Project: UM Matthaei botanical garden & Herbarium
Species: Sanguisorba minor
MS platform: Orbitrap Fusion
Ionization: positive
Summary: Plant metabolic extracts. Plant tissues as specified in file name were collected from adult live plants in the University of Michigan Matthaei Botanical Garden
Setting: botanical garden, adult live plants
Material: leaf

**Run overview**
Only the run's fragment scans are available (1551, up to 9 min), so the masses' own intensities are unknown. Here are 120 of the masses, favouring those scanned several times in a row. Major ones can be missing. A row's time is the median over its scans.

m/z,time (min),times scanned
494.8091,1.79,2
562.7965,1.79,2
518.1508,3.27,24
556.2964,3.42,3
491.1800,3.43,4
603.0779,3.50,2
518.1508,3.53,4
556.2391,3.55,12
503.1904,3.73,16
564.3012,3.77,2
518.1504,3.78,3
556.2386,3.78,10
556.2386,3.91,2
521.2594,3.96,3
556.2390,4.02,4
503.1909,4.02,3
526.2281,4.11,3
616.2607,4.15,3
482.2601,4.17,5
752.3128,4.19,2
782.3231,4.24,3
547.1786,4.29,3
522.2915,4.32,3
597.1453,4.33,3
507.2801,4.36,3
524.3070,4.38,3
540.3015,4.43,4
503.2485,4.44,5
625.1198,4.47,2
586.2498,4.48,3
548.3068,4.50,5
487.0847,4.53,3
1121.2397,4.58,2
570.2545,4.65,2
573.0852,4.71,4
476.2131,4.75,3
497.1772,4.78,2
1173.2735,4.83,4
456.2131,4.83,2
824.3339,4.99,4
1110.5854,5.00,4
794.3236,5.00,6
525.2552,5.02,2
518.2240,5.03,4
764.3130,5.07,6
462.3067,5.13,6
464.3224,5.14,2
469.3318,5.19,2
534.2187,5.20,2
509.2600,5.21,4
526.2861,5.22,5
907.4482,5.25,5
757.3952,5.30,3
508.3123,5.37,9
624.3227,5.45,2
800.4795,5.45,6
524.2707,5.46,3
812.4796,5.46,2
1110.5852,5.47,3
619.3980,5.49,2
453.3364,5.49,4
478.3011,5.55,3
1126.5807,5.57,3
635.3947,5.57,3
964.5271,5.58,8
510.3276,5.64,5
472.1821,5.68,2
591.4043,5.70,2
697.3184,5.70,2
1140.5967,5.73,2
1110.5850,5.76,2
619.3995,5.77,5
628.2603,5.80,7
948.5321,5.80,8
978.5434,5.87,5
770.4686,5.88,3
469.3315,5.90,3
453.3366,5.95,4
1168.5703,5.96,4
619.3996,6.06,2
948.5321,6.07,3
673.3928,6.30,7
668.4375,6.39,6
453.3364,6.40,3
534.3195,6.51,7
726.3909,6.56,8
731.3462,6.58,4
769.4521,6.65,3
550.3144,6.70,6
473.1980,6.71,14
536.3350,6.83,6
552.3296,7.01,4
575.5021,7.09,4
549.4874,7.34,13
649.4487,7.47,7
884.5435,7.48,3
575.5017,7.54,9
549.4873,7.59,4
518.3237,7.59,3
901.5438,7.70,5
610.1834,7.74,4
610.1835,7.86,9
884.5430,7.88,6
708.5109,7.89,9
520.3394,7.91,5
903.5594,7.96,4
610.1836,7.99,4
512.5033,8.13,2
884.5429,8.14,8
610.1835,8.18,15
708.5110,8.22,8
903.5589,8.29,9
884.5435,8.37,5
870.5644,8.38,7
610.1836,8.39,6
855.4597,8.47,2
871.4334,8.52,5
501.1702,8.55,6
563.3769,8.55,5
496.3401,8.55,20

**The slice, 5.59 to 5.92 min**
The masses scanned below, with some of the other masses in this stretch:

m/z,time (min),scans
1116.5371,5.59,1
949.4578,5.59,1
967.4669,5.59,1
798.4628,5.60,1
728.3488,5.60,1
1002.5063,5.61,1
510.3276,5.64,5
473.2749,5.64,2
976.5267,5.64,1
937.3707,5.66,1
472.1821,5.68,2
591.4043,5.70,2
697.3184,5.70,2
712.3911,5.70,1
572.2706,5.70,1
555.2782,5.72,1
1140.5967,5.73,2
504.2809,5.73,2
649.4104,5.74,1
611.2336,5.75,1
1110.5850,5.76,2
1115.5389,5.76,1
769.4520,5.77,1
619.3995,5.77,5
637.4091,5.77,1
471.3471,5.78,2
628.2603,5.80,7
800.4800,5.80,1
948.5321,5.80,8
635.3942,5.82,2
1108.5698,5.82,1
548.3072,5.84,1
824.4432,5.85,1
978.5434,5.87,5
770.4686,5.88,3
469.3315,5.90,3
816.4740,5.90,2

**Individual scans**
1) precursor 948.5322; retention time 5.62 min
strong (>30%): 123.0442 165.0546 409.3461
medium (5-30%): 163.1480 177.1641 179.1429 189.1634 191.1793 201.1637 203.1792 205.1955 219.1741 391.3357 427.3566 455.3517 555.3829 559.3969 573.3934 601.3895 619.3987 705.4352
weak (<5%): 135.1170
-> Ion C50H78NO16+, likely [M+NH4]+ of C50H74O16; structure open. (p = 0.87).
Peaks:
  123.0442 C7H7O2+
  135.1170 C10H15+
  163.1480 C12H19+
  165.0546 C9H9O3+
  177.1641 C13H21+
  179.1429 C12H19O+
  189.1634 C14H21+
  191.1793 C14H23+
  201.1637 C15H21+
  203.1792 C15H23+
  205.1955 C15H25+
  219.1741 C15H23O+
  391.3357 C29H43+
  409.3461 C29H45O+
  427.3566 C29H47O2+
  455.3517 C30H47O3+
  555.3829 C38H51O3+
  573.3934 C38H53O4+
  601.3895 C39H53O5+
  619.3987 C39H55O6+
  705.4352 C43H61O8+

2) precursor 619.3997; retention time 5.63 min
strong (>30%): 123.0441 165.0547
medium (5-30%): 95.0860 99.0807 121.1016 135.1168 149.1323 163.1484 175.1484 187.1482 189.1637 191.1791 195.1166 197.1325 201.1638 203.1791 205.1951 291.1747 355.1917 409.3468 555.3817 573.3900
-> Ion C39H55O6+, likely [M+H]+ of C39H54O6; structure open. (p = 0.86). Class: Prenol lipids.
Candidates for C39H54O6 [M+H]+, with the chance of each:
  3-O-cis-Coumaroylmaslinic acid, CC1(C)CCC2(C(=O)O)CCC3(C)C(=CCC4C5(C)CC(O)C(OC(=O)C=Cc6ccc(O)cc6)C(C)(C)C5CCC43C)C2C1 0.08
  CC1CCC2(C(=O)O)CCC3(COc4ccc(C=CC(=O)O)cc4)C(=CCC4C5(C)CCC(O)C(C)(C)C5CCC43C)C2C1C 0.03
  not listed 0.89
Peaks:
  95.0860 C7H11+
  99.0807 C6H11O+
  121.1016 C9H13+
  123.0441 C7H7O2+
  135.1168 C10H15+
  149.1323 C11H17+
  163.1484 C12H19+
  165.0547 C9H9O3+
  175.1484 C13H19+
  187.1482 C14H19+
  189.1637 C14H21+
  191.1791 C14H23+
  195.1166 C15H15+
  197.1325 C15H17+
  201.1638 C15H21+
  203.1791 C15H23+
  205.1951 C15H25+
  291.1747 C21H23O+
  355.1917 C22H27O4+
  409.3468 C29H45O+
  555.3817 C38H51O3+ (CH2O2 + H2O lost)

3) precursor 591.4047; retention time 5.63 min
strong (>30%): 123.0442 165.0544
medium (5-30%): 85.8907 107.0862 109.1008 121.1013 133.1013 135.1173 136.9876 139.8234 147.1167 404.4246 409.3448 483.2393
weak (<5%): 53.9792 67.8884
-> Ion formula probably C38H55O5+. A better scan would help confirm this. (p = 0.76).
Peaks:
  107.0862 C8H11+
  109.1008 C8H13+
  121.1013 C9H13+
  123.0442 C7H7O2+
  133.1013 C10H13+
  135.1173 C10H15+
  147.1167 C11H15+
  165.0544 C9H9O3+

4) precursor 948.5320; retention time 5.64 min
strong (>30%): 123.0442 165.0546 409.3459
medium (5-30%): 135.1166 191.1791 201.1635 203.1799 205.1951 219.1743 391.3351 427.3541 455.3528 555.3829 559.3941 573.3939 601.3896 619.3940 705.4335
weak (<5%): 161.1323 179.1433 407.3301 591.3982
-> Ion C50H78NO16+, likely [M+NH4]+ of C50H74O16; structure open. (p = 0.86).
Peaks:
  123.0442 C7H7O2+
  135.1166 C10H15+
  161.1323 C12H17+
  165.0546 C9H9O3+
  179.1433 C12H19O+
  191.1791 C14H23+
  201.1635 C15H21+
  203.1799 C15H23+
  205.1951 C15H25+
  219.1743 C15H23O+
  391.3351 C29H43+
  407.3301 C29H43O+
  409.3459 C29H45O+
  455.3528 C30H47O3+
  555.3829 C38H51O3+
  573.3939 C38H53O4+
  601.3896 C39H53O5+
  705.4335 C43H61O8+

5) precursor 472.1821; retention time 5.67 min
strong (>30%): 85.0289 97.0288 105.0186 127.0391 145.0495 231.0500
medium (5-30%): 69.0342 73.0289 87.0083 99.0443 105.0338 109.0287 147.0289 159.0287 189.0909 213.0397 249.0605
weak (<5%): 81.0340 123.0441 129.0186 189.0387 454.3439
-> Ion C21H30NO11+, likely [M+NH4]+ of C21H26O11; structure open. (p = 0.99).
Peaks:
  69.0342 C4H5O+
  73.0289 C3H5O2+
  81.0340 C5H5O+
  85.0289 C4H5O2+
  87.0083 C3H3O3+
  97.0288 C5H5O2+
  99.0443 C5H7O2+
  105.0186 C3H5O4+
  105.0338 C7H5O+
  109.0287 C6H5O2+
  127.0391 C6H7O3+
  145.0495 C6H9O4+
  147.0289 C5H7O5+
  159.0287 C6H7O5+
  189.0909 C12H13O2+
  213.0397 C9H9O6+
  231.0500 C9H11O7+
  249.0605 C9H13O8+

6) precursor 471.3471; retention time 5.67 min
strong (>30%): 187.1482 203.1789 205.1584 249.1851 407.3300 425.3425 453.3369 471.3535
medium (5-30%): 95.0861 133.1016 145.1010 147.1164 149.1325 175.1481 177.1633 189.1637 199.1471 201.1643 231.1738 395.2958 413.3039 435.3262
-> The ion is C30H47O4+. (p = 1.00). Class: Prenol lipids.
Peaks:
  95.0861 C7H11+
  133.1016 C10H13+
  145.1010 C11H13+
  147.1164 C11H15+
  149.1325 C11H17+
  175.1481 C13H19+
  177.1633 C13H21+
  187.1482 C14H19+
  189.1637 C14H21+
  201.1643 C15H21+
  203.1789 C15H23+
  205.1584 C14H21O+
  231.1738 C16H23O+
  249.1851 C16H25O2+
  395.2958 C27H39O2+ (C3H8O2 lost)
  407.3300 C29H43O+ (CH2O2 + H2O lost)
  413.3039 C27H41O3+ (C3H6O lost)
  425.3425 C29H45O2+ (CH2O2 lost)
  435.3262 C30H43O2+ (2 H2O lost)
  453.3369 C30H45O3+ (H2O lost)

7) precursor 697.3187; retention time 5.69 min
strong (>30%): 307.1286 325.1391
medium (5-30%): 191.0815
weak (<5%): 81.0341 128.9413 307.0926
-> Formula candidates: C33H49N2O14+, score 0.21.

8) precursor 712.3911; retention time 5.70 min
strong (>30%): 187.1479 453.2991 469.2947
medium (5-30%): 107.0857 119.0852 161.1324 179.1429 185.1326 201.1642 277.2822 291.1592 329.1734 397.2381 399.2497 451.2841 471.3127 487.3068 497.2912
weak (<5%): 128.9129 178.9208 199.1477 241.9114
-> Ion formula probably C36H58NO13+. (p = 0.81).
Peaks:
  107.0857 C8H11+
  119.0852 C9H11+
  161.1324 C12H17+
  179.1429 C12H19O+
  185.1326 C14H17+
  187.1479 C14H19+
  199.1477 C15H19+
  201.1642 C15H21+
  291.1592 C17H23O4+
  397.2381 C25H33O4+
  453.2991 C29H41O4+
  469.2947 C29H41O5+
  471.3127 C29H43O5+
  487.3068 C29H43O6+

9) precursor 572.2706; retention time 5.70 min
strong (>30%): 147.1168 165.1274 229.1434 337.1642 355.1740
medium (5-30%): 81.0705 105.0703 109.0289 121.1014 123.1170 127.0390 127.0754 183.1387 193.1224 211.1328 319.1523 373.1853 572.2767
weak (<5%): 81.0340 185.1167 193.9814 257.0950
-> Formula candidates: C27H42NO12+, score 0.84. Top candidate: [M+NH4]+ of C27H38O12. Assuming C27H42NO12+: assigned ions: 373.1853 C18H29O8+, 355.1740 C18H27O7+, 337.1642 C18H25O6+, 229.1434 C12H21O4+, 211.1328 C12H19O3+, 193.1224 C12H17O2+, 183.1387 C11H19O2+, 165.1274 C11H17O+, 147.1168 C11H15+, 127.0754 C7H11O2+, 127.0390 C6H7O3+, 123.1170 C9H15+, 121.1014 C9H13+, 109.0289 C6H5O2+, 105.0703 C8H9+, 81.0705 C6H9+, 81.0340 C5H5O+.

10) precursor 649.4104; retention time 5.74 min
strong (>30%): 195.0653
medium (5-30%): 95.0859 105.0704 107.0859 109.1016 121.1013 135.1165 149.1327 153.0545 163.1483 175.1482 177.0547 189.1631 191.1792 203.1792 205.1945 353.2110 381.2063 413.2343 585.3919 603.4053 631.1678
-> Ion formula probably C40H57O7+. (p = 0.83). Class: Prenol lipids.
Peaks:
  95.0859 C7H11+
  105.0704 C8H9+
  107.0859 C8H11+
  109.1016 C8H13+
  121.1013 C9H13+
  135.1165 C10H15+
  149.1327 C11H17+
  153.0545 C8H9O3+
  163.1483 C12H19+
  175.1482 C13H19+
  177.0547 C10H9O3+
  191.1792 C14H23+
  195.0653 C10H11O4+
  203.1792 C15H23+
  205.1945 C15H25+
  353.2110 C23H29O3+
  381.2063 C24H29O4+
  413.2343 C25H33O5+
  585.3919 C39H53O4+ (CH2O2 + H2O lost)
  603.4053 C39H55O5+ (CH2O2 lost)

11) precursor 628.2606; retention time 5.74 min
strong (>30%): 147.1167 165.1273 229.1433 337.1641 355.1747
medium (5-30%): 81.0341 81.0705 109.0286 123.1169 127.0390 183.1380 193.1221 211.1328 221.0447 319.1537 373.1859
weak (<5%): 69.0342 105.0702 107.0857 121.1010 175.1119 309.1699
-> Ion formula probably C29H42NO14+. (p = 0.86).
Peaks:
  81.0341 C5H5O+
  81.0705 C6H9+
  105.0702 C8H9+
  109.0286 C6H5O2+
  121.1010 C9H13+
  123.1169 C9H15+
  127.0390 C6H7O3+
  147.1167 C11H15+
  165.1273 C11H17O+
  175.1119 C12H15O+
  183.1380 C11H19O2+
  193.1221 C12H17O2+
  211.1328 C12H19O3+
  221.0447 C11H9O5+
  229.1433 C12H21O4+
  319.1537 C18H23O5+
  337.1641 C18H25O6+
  355.1747 C18H27O7+
  373.1859 C18H29O8+

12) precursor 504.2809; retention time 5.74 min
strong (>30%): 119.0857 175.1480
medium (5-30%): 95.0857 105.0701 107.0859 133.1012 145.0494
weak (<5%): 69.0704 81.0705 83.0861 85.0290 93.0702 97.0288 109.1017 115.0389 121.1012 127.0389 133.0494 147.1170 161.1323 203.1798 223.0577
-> Ion C24H42NO10+, likely [M+NH4]+ of C24H38O10; structure open. (p = 0.99). Class: Fatty Acyls.
Peaks:
  81.0705 C6H9+
  85.0290 C4H5O2+
  95.0857 C7H11+
  97.0288 C5H5O2+
  105.0701 C8H9+
  107.0859 C8H11+
  119.0857 C9H11+
  127.0389 C6H7O3+
  133.0494 C5H9O4+
  133.1012 C10H13+
  145.0494 C6H9O4+
  175.1480 C13H19+

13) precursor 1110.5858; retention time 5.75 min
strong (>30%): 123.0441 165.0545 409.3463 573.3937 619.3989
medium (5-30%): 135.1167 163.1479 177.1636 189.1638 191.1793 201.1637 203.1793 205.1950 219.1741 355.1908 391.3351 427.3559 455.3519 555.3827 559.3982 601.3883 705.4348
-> Low-mass fragments fit 163.1479 C12H19+, 135.1167 C10H15+.

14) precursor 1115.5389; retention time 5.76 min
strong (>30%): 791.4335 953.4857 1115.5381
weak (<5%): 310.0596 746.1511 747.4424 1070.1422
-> Ion formula probably C53H88KO22+. Another ion of the same compound would help confirm this. (p = 0.62).
Peaks:
  791.4335 C41H68KO12+
  953.4857 C47H78KO17+ (C6H10O5 lost)
  1115.5381 C53H88KO22+ (precursor)

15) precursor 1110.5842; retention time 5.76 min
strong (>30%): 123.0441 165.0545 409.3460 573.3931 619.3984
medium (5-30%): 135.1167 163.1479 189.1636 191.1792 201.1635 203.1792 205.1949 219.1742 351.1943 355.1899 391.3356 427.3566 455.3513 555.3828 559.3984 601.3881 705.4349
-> Low-mass fragments fit 163.1479 C12H19+, 135.1167 C10H15+.

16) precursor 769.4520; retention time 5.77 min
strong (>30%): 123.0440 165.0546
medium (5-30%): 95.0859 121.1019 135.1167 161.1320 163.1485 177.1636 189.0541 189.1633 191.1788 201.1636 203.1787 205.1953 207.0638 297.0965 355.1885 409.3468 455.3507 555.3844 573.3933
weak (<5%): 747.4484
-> Ion formula probably C44H65O11+. (p = 0.82).
Peaks:
  95.0859 C7H11+
  121.1019 C9H13+
  123.0440 C7H7O2+
  135.1167 C10H15+
  161.1320 C12H17+
  163.1485 C12H19+
  165.0546 C9H9O3+
  177.1636 C13H21+
  189.0541 C11H9O3+
  189.1633 C14H21+
  191.1788 C14H23+
  201.1636 C15H21+
  203.1787 C15H23+
  205.1953 C15H25+
  297.0965 C14H17O7+
  409.3468 C29H45O+
  455.3507 C30H47O3+
  555.3844 C38H51O3+
  573.3933 C38H53O4+ (C6H12O7 lost)

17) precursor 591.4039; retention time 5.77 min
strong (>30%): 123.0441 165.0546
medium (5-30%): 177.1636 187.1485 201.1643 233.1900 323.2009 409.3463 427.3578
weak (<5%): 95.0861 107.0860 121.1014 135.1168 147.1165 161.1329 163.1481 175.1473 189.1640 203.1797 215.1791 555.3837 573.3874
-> Ion formula probably C38H55O5+. (p = 0.84).
Peaks:
  107.0860 C8H11+
  123.0441 C7H7O2+
  135.1168 C10H15+
  147.1165 C11H15+
  165.0546 C9H9O3+
  177.1636 C13H21+
  187.1485 C14H19+
  201.1643 C15H21+
  233.1900 C16H25O+
  323.2009 C22H27O2+
  409.3463 C29H45O+ (C9H10O4 lost)
  427.3578 C29H47O2+ (C9H8O3 lost)

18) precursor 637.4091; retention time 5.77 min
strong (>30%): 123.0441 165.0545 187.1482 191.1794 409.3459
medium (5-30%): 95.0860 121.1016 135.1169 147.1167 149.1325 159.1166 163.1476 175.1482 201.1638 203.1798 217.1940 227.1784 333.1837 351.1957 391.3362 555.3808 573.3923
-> Ion formula probably C39H57O7+. (p = 0.84). Class: Prenol lipids.
Peaks:
  95.0860 C7H11+
  121.1016 C9H13+
  123.0441 C7H7O2+
  135.1169 C10H15+
  147.1167 C11H15+
  149.1325 C11H17+
  159.1166 C12H15+
  163.1476 C12H19+
  165.0545 C9H9O3+
  175.1482 C13H19+
  187.1482 C14H19+
  191.1794 C14H23+
  201.1638 C15H21+
  203.1798 C15H23+
  333.1837 C23H25O2+
  351.1957 C23H27O3+
  391.3362 C29H43+
  409.3459 C29H45O+
  573.3923 C38H53O4+ (CH2O2 + H2O lost)

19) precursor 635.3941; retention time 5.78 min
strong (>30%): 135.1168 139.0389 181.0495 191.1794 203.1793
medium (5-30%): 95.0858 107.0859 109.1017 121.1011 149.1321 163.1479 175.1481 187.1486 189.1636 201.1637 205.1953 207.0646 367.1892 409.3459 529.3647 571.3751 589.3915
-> The ion is C39H55O7+. (p = 0.99). Class: Prenol lipids.
Peaks:
  95.0858 C7H11+
  107.0859 C8H11+
  109.1017 C8H13+
  121.1011 C9H13+
  135.1168 C10H15+
  139.0389 C7H7O3+
  149.1321 C11H17+
  163.1479 C12H19+
  175.1481 C13H19+
  181.0495 C9H9O4+
  187.1486 C14H19+
  189.1636 C14H21+
  191.1794 C14H23+
  201.1637 C15H21+
  203.1793 C15H23+
  205.1953 C15H25+
  207.0646 C11H11O4+
  367.1892 C23H27O4+
  409.3459 C29H45O+
  589.3915 C38H53O5+ (CH2O2 lost)

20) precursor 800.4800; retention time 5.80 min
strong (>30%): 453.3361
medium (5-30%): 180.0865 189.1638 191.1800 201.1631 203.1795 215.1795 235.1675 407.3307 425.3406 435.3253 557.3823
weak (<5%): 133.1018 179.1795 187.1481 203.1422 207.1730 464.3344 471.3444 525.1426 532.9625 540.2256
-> Ion C41H70NO14+, likely [M+NH4]+ of C41H66O14; structure open. (p = 0.95).
Peaks:
  180.0865 C6H14NO5+
  189.1638 C14H21+
  191.1800 C14H23+
  201.1631 C15H21+
  203.1795 C15H23+
  215.1795 C16H23+
  407.3307 C29H43O+
  425.3406 C29H45O2+
  435.3253 C30H43O2+
  453.3361 C30H45O3+
  557.3823 C34H53O6+

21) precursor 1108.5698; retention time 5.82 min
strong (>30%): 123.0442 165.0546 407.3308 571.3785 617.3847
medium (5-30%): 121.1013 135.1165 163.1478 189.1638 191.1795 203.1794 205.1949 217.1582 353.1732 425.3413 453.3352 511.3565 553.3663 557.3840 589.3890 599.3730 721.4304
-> Ion formula probably C56H86NO21+. (p = 0.61). Class: Prenol lipids.
Peaks:
  121.1013 C9H13+
  123.0442 C7H7O2+
  135.1165 C10H15+
  163.1478 C12H19+
  165.0546 C9H9O3+
  189.1638 C14H21+
  191.1795 C14H23+
  203.1794 C15H23+
  205.1949 C15H25+
  217.1582 C15H21O+
  407.3308 C29H43O+
  425.3413 C29H45O2+
  453.3352 C30H45O3+
  511.3565 C36H47O2+
  617.3847 C39H53O6+
  721.4304 C43H61O9+

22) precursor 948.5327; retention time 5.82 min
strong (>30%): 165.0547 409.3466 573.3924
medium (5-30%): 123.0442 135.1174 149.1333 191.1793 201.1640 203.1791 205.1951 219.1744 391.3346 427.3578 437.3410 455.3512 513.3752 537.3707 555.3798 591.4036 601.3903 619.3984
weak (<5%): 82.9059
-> The ion is C50H78NO16+. (p = 0.93).
Peaks:
  123.0442 C7H7O2+
  135.1174 C10H15+
  149.1333 C11H17+
  165.0547 C9H9O3+
  191.1793 C14H23+
  201.1640 C15H21+
  203.1791 C15H23+
  205.1951 C15H25+
  219.1744 C15H23O+
  391.3346 C29H43+
  409.3466 C29H45O+
  427.3578 C29H47O2+
  437.3410 C30H45O2+
  455.3512 C30H47O3+
  513.3752 C36H49O2+
  555.3798 C30H53NO8+•
  573.3924 C38H53O4+
  591.4036 C38H55O5+
  601.3903 C39H53O5+
  619.3984 C39H55O6+

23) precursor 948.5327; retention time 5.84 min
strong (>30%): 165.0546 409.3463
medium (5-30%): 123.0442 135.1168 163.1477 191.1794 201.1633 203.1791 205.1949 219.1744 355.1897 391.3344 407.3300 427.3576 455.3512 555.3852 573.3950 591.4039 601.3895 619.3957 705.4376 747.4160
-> The ion is C50H78NO16+. (p = 0.93).
Peaks:
  123.0442 C7H7O2+
  135.1168 C10H15+
  163.1477 C12H19+
  165.0546 C9H9O3+
  191.1794 C14H23+
  201.1633 C15H21+
  203.1791 C15H23+
  205.1949 C15H25+
  219.1744 C15H23O+
  355.1897 C22H27O4+
  407.3300 C29H43O+
  409.3463 C29H45O+
  427.3576 C29H47O2+
  455.3512 C30H47O3+
  555.3852 C38H51O3+
  573.3950 C38H53O4+
  591.4039 C38H55O5+
  601.3895 C39H53O5+
  619.3957 C31H57NO11+•
  705.4376 C43H61O8+
  747.4160 C37H63O15+

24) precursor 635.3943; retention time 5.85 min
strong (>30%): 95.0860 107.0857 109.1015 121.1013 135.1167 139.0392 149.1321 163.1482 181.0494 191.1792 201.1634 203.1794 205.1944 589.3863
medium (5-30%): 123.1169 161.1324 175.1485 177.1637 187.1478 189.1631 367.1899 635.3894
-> The ion is C39H55O7+. (p = 0.99). Class: Prenol lipids.
Peaks:
  95.0860 C7H11+
  107.0857 C8H11+
  109.1015 C8H13+
  121.1013 C9H13+
  123.1169 C9H15+
  135.1167 C10H15+
  139.0392 C7H7O3+
  149.1321 C11H17+
  161.1324 C12H17+
  163.1482 C12H19+
  175.1485 C13H19+
  177.1637 C13H21+
  181.0494 C9H9O4+
  187.1478 C14H19+
  191.1792 C14H23+
  201.1634 C15H21+
  203.1794 C15H23+
  205.1944 C15H25+
  367.1899 C23H27O4+
  635.3894 C39H55O7+ (precursor)

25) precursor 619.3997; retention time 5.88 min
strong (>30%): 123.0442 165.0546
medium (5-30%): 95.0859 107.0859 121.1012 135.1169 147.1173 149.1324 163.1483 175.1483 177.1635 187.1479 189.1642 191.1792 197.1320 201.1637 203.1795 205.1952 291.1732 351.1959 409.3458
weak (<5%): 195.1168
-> The ion is C39H55O6+. (p = 0.94). Class: Prenol lipids.
Peaks:
  95.0859 C7H11+
  107.0859 C8H11+
  121.1012 C9H13+
  123.0442 C7H7O2+
  135.1169 C10H15+
  147.1173 C11H15+
  149.1324 C11H17+
  163.1483 C12H19+
  165.0546 C9H9O3+
  175.1483 C13H19+
  177.1635 C13H21+
  187.1479 C14H19+
  189.1642 C14H21+
  191.1792 C14H23+
  195.1168 C15H15+
  197.1320 C15H17+
  201.1637 C15H21+
  203.1795 C15H23+
  205.1952 C15H25+
  351.1959 C23H27O3+
  409.3458 C29H45O+

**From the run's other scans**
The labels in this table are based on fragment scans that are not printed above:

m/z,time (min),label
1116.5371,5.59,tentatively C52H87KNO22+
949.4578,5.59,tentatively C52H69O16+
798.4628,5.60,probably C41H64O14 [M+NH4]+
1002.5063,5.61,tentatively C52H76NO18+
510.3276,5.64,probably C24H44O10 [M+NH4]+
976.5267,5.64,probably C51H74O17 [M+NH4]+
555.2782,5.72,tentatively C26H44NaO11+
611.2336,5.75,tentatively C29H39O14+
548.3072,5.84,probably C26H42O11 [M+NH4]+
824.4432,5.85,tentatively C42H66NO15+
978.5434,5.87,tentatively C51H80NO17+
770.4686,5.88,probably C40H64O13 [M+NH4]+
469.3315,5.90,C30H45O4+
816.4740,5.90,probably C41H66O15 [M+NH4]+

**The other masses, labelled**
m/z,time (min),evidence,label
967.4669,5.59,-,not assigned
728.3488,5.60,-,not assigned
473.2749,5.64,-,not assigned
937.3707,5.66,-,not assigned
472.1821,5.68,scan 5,probably C21H26O11 [M+NH4]+
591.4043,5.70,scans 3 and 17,tentatively C38H55O5+
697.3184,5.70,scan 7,not assigned
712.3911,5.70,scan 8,tentatively C36H58NO13+
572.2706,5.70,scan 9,not assigned
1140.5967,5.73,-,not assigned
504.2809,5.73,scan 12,probably C24H38O10 [M+NH4]+
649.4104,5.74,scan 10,tentatively C40H57O7+
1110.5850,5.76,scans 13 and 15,not assigned
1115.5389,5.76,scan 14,tentatively C53H88KO22+
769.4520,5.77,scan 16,tentatively C44H65O11+
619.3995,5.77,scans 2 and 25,probably C39H54O6 [M+H]+
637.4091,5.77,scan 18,tentatively C39H57O7+
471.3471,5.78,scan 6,C30H47O4+
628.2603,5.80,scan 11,tentatively C29H42NO14+
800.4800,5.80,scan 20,probably C41H66O14 [M+NH4]+
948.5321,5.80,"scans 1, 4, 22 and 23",probably C50H74O16 [M+NH4]+
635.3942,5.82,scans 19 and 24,C39H55O7+
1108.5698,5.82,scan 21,tentatively C56H86NO21+